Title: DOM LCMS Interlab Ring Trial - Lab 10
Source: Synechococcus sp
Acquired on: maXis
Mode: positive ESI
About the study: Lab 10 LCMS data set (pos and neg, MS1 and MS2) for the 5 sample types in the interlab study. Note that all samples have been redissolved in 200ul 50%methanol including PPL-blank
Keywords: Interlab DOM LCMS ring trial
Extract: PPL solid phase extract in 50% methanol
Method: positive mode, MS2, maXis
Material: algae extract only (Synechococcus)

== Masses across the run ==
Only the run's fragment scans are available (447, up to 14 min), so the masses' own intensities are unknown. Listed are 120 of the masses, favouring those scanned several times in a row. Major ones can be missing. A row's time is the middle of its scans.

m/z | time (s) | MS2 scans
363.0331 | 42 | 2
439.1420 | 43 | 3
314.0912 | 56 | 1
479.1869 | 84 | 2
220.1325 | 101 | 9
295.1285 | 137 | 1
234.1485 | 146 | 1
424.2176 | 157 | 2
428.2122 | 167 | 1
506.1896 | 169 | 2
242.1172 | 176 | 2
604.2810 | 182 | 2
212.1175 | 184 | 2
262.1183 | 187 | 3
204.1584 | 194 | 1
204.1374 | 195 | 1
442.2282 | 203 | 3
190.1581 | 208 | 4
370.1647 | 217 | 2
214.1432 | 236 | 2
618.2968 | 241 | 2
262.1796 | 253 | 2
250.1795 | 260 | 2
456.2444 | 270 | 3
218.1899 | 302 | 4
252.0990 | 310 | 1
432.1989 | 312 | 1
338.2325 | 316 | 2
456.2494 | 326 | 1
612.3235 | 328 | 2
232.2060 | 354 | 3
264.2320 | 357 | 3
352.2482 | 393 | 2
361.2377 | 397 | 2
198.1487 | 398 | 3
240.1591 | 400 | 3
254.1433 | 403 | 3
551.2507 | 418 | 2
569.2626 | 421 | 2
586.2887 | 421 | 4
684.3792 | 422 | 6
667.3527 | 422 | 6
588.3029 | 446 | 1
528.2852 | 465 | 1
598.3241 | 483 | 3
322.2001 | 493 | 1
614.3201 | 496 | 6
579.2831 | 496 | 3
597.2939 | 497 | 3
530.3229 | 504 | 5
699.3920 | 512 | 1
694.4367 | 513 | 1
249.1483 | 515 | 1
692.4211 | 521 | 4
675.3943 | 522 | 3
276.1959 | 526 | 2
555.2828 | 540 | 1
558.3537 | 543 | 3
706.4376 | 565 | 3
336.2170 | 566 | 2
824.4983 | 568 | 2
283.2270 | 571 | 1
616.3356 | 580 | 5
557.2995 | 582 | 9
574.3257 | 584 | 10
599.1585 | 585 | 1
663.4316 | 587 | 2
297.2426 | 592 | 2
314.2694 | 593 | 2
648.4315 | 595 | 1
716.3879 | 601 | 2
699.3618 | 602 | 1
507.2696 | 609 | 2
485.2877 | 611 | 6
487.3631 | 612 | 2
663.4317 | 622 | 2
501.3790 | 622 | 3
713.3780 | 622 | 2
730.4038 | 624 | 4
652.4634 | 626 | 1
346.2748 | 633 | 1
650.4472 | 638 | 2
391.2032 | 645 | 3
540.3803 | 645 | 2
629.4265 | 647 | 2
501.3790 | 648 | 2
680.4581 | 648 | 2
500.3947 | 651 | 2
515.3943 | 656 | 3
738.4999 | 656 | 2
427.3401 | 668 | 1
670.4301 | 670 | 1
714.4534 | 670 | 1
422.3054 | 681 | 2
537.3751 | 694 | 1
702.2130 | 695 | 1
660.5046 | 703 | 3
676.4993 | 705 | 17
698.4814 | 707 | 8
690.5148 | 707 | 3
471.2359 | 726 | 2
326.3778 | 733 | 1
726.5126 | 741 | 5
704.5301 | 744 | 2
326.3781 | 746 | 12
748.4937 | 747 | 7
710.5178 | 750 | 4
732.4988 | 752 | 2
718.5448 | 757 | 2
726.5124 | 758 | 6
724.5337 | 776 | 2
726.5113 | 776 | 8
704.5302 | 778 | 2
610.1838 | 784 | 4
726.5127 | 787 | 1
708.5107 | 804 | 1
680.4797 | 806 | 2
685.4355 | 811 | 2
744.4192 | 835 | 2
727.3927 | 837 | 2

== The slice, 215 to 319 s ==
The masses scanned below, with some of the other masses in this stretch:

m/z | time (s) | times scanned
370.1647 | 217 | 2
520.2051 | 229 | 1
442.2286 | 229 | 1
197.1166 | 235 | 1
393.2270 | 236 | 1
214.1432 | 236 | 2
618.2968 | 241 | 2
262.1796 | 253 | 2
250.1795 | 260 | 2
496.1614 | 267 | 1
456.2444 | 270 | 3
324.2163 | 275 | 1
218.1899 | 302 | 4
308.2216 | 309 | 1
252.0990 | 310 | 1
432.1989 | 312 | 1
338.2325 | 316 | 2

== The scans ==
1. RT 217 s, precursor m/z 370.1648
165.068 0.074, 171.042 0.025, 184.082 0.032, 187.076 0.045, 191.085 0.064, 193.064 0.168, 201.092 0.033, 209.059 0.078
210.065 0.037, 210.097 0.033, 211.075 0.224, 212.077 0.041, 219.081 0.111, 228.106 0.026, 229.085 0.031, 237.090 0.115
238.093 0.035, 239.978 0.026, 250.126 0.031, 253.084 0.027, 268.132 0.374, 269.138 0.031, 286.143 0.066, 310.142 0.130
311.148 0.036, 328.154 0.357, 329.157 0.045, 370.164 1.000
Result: Fragments: 328.154 C19H22NO4+, 268.132 C17H18NO2+, 211.075 C14H11O2+. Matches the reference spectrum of Diacetylmorphine (Heroin). Formula C21H23NO5, ion [M+H]+, structure CC(=O)Oc1ccc2c3c1OC1C(OC(C)=O)C=CC4C(C2)N(C)CCC341. (Alkaloids and derivatives > Morphinans)

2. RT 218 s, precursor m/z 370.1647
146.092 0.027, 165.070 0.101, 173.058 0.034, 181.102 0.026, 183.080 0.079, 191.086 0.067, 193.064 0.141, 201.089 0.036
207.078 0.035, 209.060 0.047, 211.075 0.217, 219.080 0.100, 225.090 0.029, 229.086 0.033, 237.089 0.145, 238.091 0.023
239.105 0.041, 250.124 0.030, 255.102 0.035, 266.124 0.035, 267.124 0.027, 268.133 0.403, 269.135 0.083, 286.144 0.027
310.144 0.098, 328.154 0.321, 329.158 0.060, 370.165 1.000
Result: Putatively Diacetylmorphine (Heroin) (C21H23NO5, [M+H]+): CC(=O)Oc1ccc2c3c1OC1C(OC(C)=O)C=CC4C(C2)N(C)CCC341. Belongs to Alkaloids and derivatives > Morphinans.

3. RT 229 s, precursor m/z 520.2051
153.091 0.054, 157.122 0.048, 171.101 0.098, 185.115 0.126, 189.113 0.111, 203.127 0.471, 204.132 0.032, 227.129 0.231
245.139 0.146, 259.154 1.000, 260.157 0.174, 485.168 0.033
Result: Composition C19H38NO13S+; not identified further.

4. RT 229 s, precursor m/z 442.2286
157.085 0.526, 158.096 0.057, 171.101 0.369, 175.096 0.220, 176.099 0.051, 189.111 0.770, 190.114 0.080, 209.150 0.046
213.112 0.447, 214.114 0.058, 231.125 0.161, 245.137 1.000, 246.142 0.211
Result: Peaks explained: 245.137 C12H21O5+, 189.111 C9H17O4+, 157.085 C8H13O3+. Likely formula C18H32O11 ([M+NH4]+, ion C18H36NO11+).

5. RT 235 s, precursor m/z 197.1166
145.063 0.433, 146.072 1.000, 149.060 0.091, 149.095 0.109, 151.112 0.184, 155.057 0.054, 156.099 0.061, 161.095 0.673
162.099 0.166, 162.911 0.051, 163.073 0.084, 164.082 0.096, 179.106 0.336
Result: Likely formula C11H16O3 ([M+H]+, ion C11H17O3+).

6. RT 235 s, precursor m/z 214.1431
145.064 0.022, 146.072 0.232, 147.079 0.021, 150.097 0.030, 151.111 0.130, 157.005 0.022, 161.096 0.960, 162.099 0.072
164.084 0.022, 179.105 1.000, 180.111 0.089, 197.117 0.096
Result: Elutes with scan 5, and together they fit one molecule, C11H16O3, as [M+H]+ there and [M+NH4]+ here. That would make the ion C11H20NO3+.
Possible structures for C11H16O3 [M+NH4]+ (probability):
22% Loliolide, CC1(C)CC(O)CC2(C)OC(=O)C=C12
78% other

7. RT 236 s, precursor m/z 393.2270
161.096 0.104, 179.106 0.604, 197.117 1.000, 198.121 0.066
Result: Appears at about the same time as scan 5, and together they fit one molecule, C11H16O3, as [M+H]+ there and [2M+H]+ here. That would make the ion C22H33O6+.

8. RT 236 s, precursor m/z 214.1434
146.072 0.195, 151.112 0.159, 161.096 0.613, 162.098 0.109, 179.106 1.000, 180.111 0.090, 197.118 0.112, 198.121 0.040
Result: Comes out with scan 5, and together they fit one molecule, C11H16O3, as [M+H]+ there and [M+NH4]+ here. The ion is then C11H20NO3+.
Possible structures for C11H16O3 [M+NH4]+ (probability):
22% Loliolide, CC1(C)CC(O)CC2(C)OC(=O)C=C12
78% other

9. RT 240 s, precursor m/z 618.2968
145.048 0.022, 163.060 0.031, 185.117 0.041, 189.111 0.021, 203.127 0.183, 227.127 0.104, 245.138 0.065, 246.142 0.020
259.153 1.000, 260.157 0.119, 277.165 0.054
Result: Assigned ions: 259.153 C13H23O5+, 245.138 C12H21O5+, 227.127 C12H19O4+, 203.127 C10H19O4+. Likely formula C25H44O16 ([M+NH4]+, ion C25H48NO16+). Class: Glycerolipids.
Possible structures for C25H44O16 [M+NH4]+ (probability):
9% COC(=O)CCCCCCCC(=O)OCC(COC1OC(CO)C(O)C(O)C1O)OC1OC(CO)C(O)C(O)C1O (in silico)
3% COC(=O)CCCCCCCC(=O)OCC(O)COC1OC(COC2OC(CO)C(O)C(O)C2O)C(O)C(O)C1O (in silico)
88% other

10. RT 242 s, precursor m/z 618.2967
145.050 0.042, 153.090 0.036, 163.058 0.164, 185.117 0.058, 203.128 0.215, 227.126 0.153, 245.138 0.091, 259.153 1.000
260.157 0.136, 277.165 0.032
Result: Likely formula C25H44O16 ([M+NH4]+, ion C25H48NO16+). Class: Glycerolipids.
Possible structures for C25H44O16 [M+NH4]+ (probability):
9% COC(=O)CCCCCCCC(=O)OCC(COC1OC(CO)C(O)C(O)C1O)OC1OC(CO)C(O)C(O)C1O (in silico)
3% COC(=O)CCCCCCCC(=O)OCC(O)COC1OC(COC2OC(CO)C(O)C(O)C2O)C(O)C(O)C1O (in silico)
88% other

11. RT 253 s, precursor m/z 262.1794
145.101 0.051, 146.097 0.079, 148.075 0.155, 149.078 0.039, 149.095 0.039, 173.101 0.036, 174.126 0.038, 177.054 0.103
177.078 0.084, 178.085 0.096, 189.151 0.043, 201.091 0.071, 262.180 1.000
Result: Tentative composition C16H24NO2+.

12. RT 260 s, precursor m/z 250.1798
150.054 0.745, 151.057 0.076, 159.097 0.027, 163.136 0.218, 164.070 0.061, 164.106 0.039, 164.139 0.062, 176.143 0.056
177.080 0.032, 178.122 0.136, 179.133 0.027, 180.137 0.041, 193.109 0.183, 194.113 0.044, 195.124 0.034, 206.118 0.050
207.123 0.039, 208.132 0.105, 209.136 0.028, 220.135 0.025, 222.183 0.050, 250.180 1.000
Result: Losses from the precursor: C3H6 to 208.132. Likely formula C15H23NO2 ([M+H]+, ion C15H24NO2+).

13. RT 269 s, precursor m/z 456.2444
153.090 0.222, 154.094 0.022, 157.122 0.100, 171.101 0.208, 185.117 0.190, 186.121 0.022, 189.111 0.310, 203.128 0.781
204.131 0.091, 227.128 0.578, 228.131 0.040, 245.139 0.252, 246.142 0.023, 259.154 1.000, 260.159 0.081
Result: Peaks explained: 259.154 C13H23O5+, 227.128 C12H19O4+, 203.128 C10H19O4+. Likely formula C19H34O11 ([M+NH4]+, ion C19H38NO11+). Class: Glycerolipids.

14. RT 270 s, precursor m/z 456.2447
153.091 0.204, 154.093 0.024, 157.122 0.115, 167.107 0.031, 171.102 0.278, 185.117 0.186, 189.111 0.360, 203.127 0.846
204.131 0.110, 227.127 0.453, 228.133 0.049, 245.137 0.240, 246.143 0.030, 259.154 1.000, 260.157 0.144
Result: Fragments: 259.154 C13H23O5+, 227.127 C12H19O4+, 203.127 C10H19O4+. Likely formula C19H34O11 ([M+NH4]+, ion C19H38NO11+). Class: Glycerolipids.

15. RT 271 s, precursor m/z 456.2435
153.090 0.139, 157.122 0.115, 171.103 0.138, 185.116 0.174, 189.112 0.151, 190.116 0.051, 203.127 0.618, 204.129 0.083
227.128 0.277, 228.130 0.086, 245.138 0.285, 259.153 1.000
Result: Fragment formulas: 259.153 C13H23O5+, 245.138 C12H21O5+, 227.128 C12H19O4+, 203.127 C10H19O4+. Likely formula C19H34O11 ([M+NH4]+, ion C19H38NO11+). Class: Glycerolipids.

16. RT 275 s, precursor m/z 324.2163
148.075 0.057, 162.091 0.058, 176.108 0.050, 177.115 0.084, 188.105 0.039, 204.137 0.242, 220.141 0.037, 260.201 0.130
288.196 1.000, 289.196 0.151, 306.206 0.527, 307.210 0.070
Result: Likely formula C18H29NO4 ([M+H]+, ion C18H30NO4+).

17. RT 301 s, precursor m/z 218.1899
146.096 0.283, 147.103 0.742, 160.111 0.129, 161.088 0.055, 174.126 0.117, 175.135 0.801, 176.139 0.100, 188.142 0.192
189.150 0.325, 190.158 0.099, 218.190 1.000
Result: Likely formula C15H23N ([M+H]+, ion C15H24N+).

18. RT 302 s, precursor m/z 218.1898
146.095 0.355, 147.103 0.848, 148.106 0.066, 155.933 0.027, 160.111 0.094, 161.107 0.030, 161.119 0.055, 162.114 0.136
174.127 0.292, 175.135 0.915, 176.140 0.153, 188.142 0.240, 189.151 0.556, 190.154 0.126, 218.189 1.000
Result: Likely formula C15H23N ([M+H]+, ion C15H24N+).

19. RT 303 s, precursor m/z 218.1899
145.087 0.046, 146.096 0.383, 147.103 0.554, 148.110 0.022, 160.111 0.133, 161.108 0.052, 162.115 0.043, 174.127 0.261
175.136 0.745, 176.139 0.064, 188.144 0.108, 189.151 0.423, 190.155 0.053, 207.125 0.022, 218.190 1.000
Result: Likely formula C15H23N ([M+H]+, ion C15H24N+).

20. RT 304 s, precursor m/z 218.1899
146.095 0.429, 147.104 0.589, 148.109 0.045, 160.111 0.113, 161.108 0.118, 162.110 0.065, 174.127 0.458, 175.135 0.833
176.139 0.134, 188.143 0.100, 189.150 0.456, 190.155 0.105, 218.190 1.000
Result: Assigned ions: 188.143 C13H18N+, 174.127 C12H16N+, 160.111 C11H14N+. Likely formula C15H23N ([M+H]+, ion C15H24N+).

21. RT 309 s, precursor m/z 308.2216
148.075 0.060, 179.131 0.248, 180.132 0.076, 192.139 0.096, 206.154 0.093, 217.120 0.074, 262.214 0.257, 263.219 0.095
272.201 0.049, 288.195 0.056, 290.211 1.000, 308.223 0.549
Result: Likely formula C18H29NO3 ([M+H]+, ion C18H30NO3+).

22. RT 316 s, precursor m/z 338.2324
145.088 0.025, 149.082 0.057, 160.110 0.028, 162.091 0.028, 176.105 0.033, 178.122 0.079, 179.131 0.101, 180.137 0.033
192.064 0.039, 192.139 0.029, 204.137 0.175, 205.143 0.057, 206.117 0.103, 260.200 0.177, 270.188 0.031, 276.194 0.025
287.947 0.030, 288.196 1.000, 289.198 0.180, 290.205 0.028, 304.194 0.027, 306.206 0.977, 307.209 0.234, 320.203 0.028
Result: Likely formula C19H31NO4 ([M+H]+, ion C19H32NO4+).
Possible structures for C19H31NO4 [M+H]+ (probability):
24% CCCCCC(O)C=Cc1ocnc1CCCCCCC(=O)OC
76% other

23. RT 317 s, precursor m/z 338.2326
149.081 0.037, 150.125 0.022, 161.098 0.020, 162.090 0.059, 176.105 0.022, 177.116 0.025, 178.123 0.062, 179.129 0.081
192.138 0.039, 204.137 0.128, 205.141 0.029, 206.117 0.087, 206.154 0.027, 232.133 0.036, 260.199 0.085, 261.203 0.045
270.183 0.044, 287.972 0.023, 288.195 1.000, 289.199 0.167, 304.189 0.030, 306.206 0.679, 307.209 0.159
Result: Likely formula C19H31NO4 ([M+H]+, ion C19H32NO4+).
Possible structures for C19H31NO4 [M+H]+ (probability):
24% CCCCCC(O)C=Cc1ocnc1CCCCCCC(=O)OC
76% other

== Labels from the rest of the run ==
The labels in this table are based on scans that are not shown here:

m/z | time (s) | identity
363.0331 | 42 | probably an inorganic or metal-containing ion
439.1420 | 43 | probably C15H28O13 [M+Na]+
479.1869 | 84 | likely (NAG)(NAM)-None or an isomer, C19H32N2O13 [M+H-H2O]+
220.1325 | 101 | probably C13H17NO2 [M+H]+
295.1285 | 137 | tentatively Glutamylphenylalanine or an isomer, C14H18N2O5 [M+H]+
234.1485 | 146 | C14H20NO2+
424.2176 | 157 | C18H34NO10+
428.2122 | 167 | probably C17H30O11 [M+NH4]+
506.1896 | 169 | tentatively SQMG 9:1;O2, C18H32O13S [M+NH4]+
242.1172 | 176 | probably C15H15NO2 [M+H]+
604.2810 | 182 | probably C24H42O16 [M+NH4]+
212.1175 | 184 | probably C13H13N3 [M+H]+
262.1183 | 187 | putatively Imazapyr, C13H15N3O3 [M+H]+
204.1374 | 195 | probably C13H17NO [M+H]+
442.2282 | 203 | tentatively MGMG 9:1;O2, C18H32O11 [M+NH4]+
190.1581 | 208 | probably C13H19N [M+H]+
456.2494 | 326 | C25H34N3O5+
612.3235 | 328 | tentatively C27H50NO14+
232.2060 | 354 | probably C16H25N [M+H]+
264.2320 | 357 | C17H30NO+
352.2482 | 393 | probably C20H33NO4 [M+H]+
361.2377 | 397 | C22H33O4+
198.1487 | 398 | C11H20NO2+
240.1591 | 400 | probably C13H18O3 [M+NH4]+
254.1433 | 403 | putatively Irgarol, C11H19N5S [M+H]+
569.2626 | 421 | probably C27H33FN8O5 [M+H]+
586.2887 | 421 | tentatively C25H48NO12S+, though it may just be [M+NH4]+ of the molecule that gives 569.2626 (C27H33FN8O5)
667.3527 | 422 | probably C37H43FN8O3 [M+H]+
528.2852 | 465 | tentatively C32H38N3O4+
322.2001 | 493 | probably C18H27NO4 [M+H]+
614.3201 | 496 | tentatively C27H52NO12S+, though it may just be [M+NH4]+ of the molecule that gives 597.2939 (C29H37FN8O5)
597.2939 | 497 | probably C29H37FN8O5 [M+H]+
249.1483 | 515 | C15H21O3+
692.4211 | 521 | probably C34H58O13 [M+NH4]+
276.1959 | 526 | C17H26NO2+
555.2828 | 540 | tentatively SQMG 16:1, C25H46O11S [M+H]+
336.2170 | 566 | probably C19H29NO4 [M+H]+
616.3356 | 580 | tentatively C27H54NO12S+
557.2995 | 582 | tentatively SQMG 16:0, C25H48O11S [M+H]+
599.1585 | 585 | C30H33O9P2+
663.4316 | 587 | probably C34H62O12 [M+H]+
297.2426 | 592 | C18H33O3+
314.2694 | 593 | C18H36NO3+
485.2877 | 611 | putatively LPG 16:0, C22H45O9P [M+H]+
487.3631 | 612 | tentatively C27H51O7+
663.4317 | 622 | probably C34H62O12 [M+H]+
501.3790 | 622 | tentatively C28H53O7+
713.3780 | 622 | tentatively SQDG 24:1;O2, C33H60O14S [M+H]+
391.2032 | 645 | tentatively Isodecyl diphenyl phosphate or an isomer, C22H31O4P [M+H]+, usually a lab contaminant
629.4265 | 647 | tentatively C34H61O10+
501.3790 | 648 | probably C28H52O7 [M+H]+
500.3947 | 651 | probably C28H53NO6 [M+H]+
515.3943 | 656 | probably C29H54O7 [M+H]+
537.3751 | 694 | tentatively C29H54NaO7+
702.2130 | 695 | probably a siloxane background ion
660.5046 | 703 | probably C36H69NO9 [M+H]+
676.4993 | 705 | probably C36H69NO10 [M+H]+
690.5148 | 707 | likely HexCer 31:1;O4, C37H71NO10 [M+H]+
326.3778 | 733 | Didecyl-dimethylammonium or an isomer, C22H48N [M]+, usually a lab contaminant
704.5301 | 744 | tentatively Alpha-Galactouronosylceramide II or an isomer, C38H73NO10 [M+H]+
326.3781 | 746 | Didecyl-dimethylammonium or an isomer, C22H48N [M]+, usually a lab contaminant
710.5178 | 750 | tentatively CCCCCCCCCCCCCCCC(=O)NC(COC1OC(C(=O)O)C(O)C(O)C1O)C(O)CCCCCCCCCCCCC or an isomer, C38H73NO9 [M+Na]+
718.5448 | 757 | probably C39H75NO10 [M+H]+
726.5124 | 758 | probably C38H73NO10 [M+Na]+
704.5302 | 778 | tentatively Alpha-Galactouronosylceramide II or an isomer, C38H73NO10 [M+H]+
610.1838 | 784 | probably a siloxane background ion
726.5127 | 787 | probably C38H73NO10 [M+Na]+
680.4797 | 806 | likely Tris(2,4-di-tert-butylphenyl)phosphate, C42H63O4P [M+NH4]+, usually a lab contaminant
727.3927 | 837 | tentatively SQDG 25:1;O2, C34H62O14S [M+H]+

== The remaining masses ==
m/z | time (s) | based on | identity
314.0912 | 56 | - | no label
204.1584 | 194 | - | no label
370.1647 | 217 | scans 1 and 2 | putatively Diacetylmorphine (Heroin), C21H23NO5 [M+H]+
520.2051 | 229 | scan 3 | C19H38NO13S+
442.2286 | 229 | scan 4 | probably C18H32O11 [M+NH4]+
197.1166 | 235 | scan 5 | probably C11H16O3 [M+H]+
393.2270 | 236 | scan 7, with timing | probably [2M+H]+ of the molecule that gives 197.1166 (C11H16O3)
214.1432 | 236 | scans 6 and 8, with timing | probably [M+NH4]+ of the molecule that gives 197.1166 (C11H16O3)
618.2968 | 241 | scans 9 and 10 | probably C25H44O16 [M+NH4]+
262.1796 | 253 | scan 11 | tentatively C16H24NO2+
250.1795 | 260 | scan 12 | probably C15H23NO2 [M+H]+
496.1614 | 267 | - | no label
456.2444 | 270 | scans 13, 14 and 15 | probably C19H34O11 [M+NH4]+
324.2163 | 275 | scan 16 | probably C18H29NO4 [M+H]+
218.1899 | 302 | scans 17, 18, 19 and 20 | probably C15H23N [M+H]+
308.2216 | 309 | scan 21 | probably C18H29NO3 [M+H]+
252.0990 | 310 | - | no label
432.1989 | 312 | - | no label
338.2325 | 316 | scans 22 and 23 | probably C19H31NO4 [M+H]+
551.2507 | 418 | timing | probably [M+H-H2O]+ of the molecule that gives 569.2626 (C27H33FN8O5)
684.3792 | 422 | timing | probably [M+NH4]+ of the molecule that gives 667.3527 (C37H43FN8O3)
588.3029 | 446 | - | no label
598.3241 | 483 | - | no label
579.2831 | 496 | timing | probably [M+H-H2O]+ of the molecule that gives 597.2939 (C29H37FN8O5)
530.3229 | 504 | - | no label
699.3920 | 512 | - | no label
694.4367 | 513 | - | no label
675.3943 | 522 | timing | probably [M+H]+ of the molecule that gives 692.4211 (C34H58O13)
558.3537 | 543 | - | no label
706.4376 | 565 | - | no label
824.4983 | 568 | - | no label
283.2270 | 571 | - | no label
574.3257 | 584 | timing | probably [M+NH4]+ of the molecule that gives 557.2995 (tentatively SQMG 16:0)
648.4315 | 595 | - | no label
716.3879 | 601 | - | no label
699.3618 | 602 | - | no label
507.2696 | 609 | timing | probably [M+Na]+ of the molecule that gives 485.2877 (putatively LPG 16:0)
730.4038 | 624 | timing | probably [M+NH4]+ of the molecule that gives 713.3780 (tentatively SQDG 24:1;O2)
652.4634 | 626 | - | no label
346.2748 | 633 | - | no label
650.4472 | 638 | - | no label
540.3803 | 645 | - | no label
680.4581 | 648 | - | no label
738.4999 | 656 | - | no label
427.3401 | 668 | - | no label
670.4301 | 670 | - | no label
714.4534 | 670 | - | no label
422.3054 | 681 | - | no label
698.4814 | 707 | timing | probably [M+Na]+ of the molecule that gives 676.4993 (C36H69NO10)
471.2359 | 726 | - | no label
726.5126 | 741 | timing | probably [M+Na]+ of the molecule that gives 704.5301 (tentatively Alpha-Galactouronosylceramide II or an isomer)
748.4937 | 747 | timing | probably [M+2Na-H]+ of the molecule that gives 704.5301 (tentatively Alpha-Galactouronosylceramide II or an isomer)
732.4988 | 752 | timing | probably [M+2Na-H]+ of the molecule that gives 710.5178 (C38H73NO9)
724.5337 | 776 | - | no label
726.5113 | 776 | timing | probably [M+Na]+ of the molecule that gives 704.5302 (tentatively Alpha-Galactouronosylceramide II or an isomer)
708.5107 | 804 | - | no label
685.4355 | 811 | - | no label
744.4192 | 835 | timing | probably [M+NH4]+ of the molecule that gives 727.3927 (tentatively SQDG 25:1;O2)

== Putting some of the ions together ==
- At 235 s, 3 masses probably come from one molecule, C11H16O3: 197.1166 [M+H]+, 214.1432 [M+NH4]+ and 393.2270 [2M+H]+.
- At 421 s, 2 masses probably come from one molecule, C27H33FN8O5: 569.2626 [M+H]+ and 551.2507 [M+H-H2O]+.
- At 422 s, 2 masses probably come from one molecule, C37H43FN8O3: 667.3527 [M+H]+ and 684.3792 [M+NH4]+.
- At 497 s, 2 masses probably come from one molecule, C29H37FN8O5: 597.2939 [M+H]+ and 579.2831 [M+H-H2O]+.
- At 521 s, 2 masses probably come from one molecule, C34H58O13: 692.4211 [M+NH4]+ and 675.3943 [M+H]+.
- At 582 s, 2 masses probably come from one molecule, tentatively SQMG 16:0 (C25H48O11S): 557.2995 [M+H]+ and 574.3257 [M+NH4]+.
- At 611 s, 2 masses probably come from one molecule, putatively LPG 16:0 (C22H45O9P): 485.2877 [M+H]+ and 507.2696 [M+Na]+.
- At 622 s, 2 masses probably come from one molecule, tentatively SQDG 24:1;O2 (C33H60O14S): 713.3780 [M+H]+ and 730.4038 [M+NH4]+.
- At 705 s, 2 masses probably come from one molecule, C36H69NO10: 676.4993 [M+H]+ and 698.4814 [M+Na]+.
- At 744 s, 3 masses probably come from one molecule, tentatively Alpha-Galactouronosylceramide II or an isomer (C38H73NO10): 704.5301 [M+H]+, 726.5126 [M+Na]+ and 748.4937 [M+2Na-H]+.
- At 750 s, 2 masses probably come from one molecule, tentatively CCCCCCCCCCCCCCCC(=O)NC(COC1OC(C(=O)O)C(O)C(O)C1O)C(O)CCCCCCCCCCCCC or an isomer (C38H73NO9): 710.5178 [M+Na]+ and 732.4988 [M+2Na-H]+.
- At 778 s, 2 masses probably come from one molecule, tentatively Alpha-Galactouronosylceramide II or an isomer (C38H73NO10): 704.5302 [M+H]+ and 726.5113 [M+Na]+.
- At 837 s, 2 masses probably come from one molecule, tentatively SQDG 25:1;O2 (C34H62O14S): 727.3927 [M+H]+ and 744.4192 [M+NH4]+.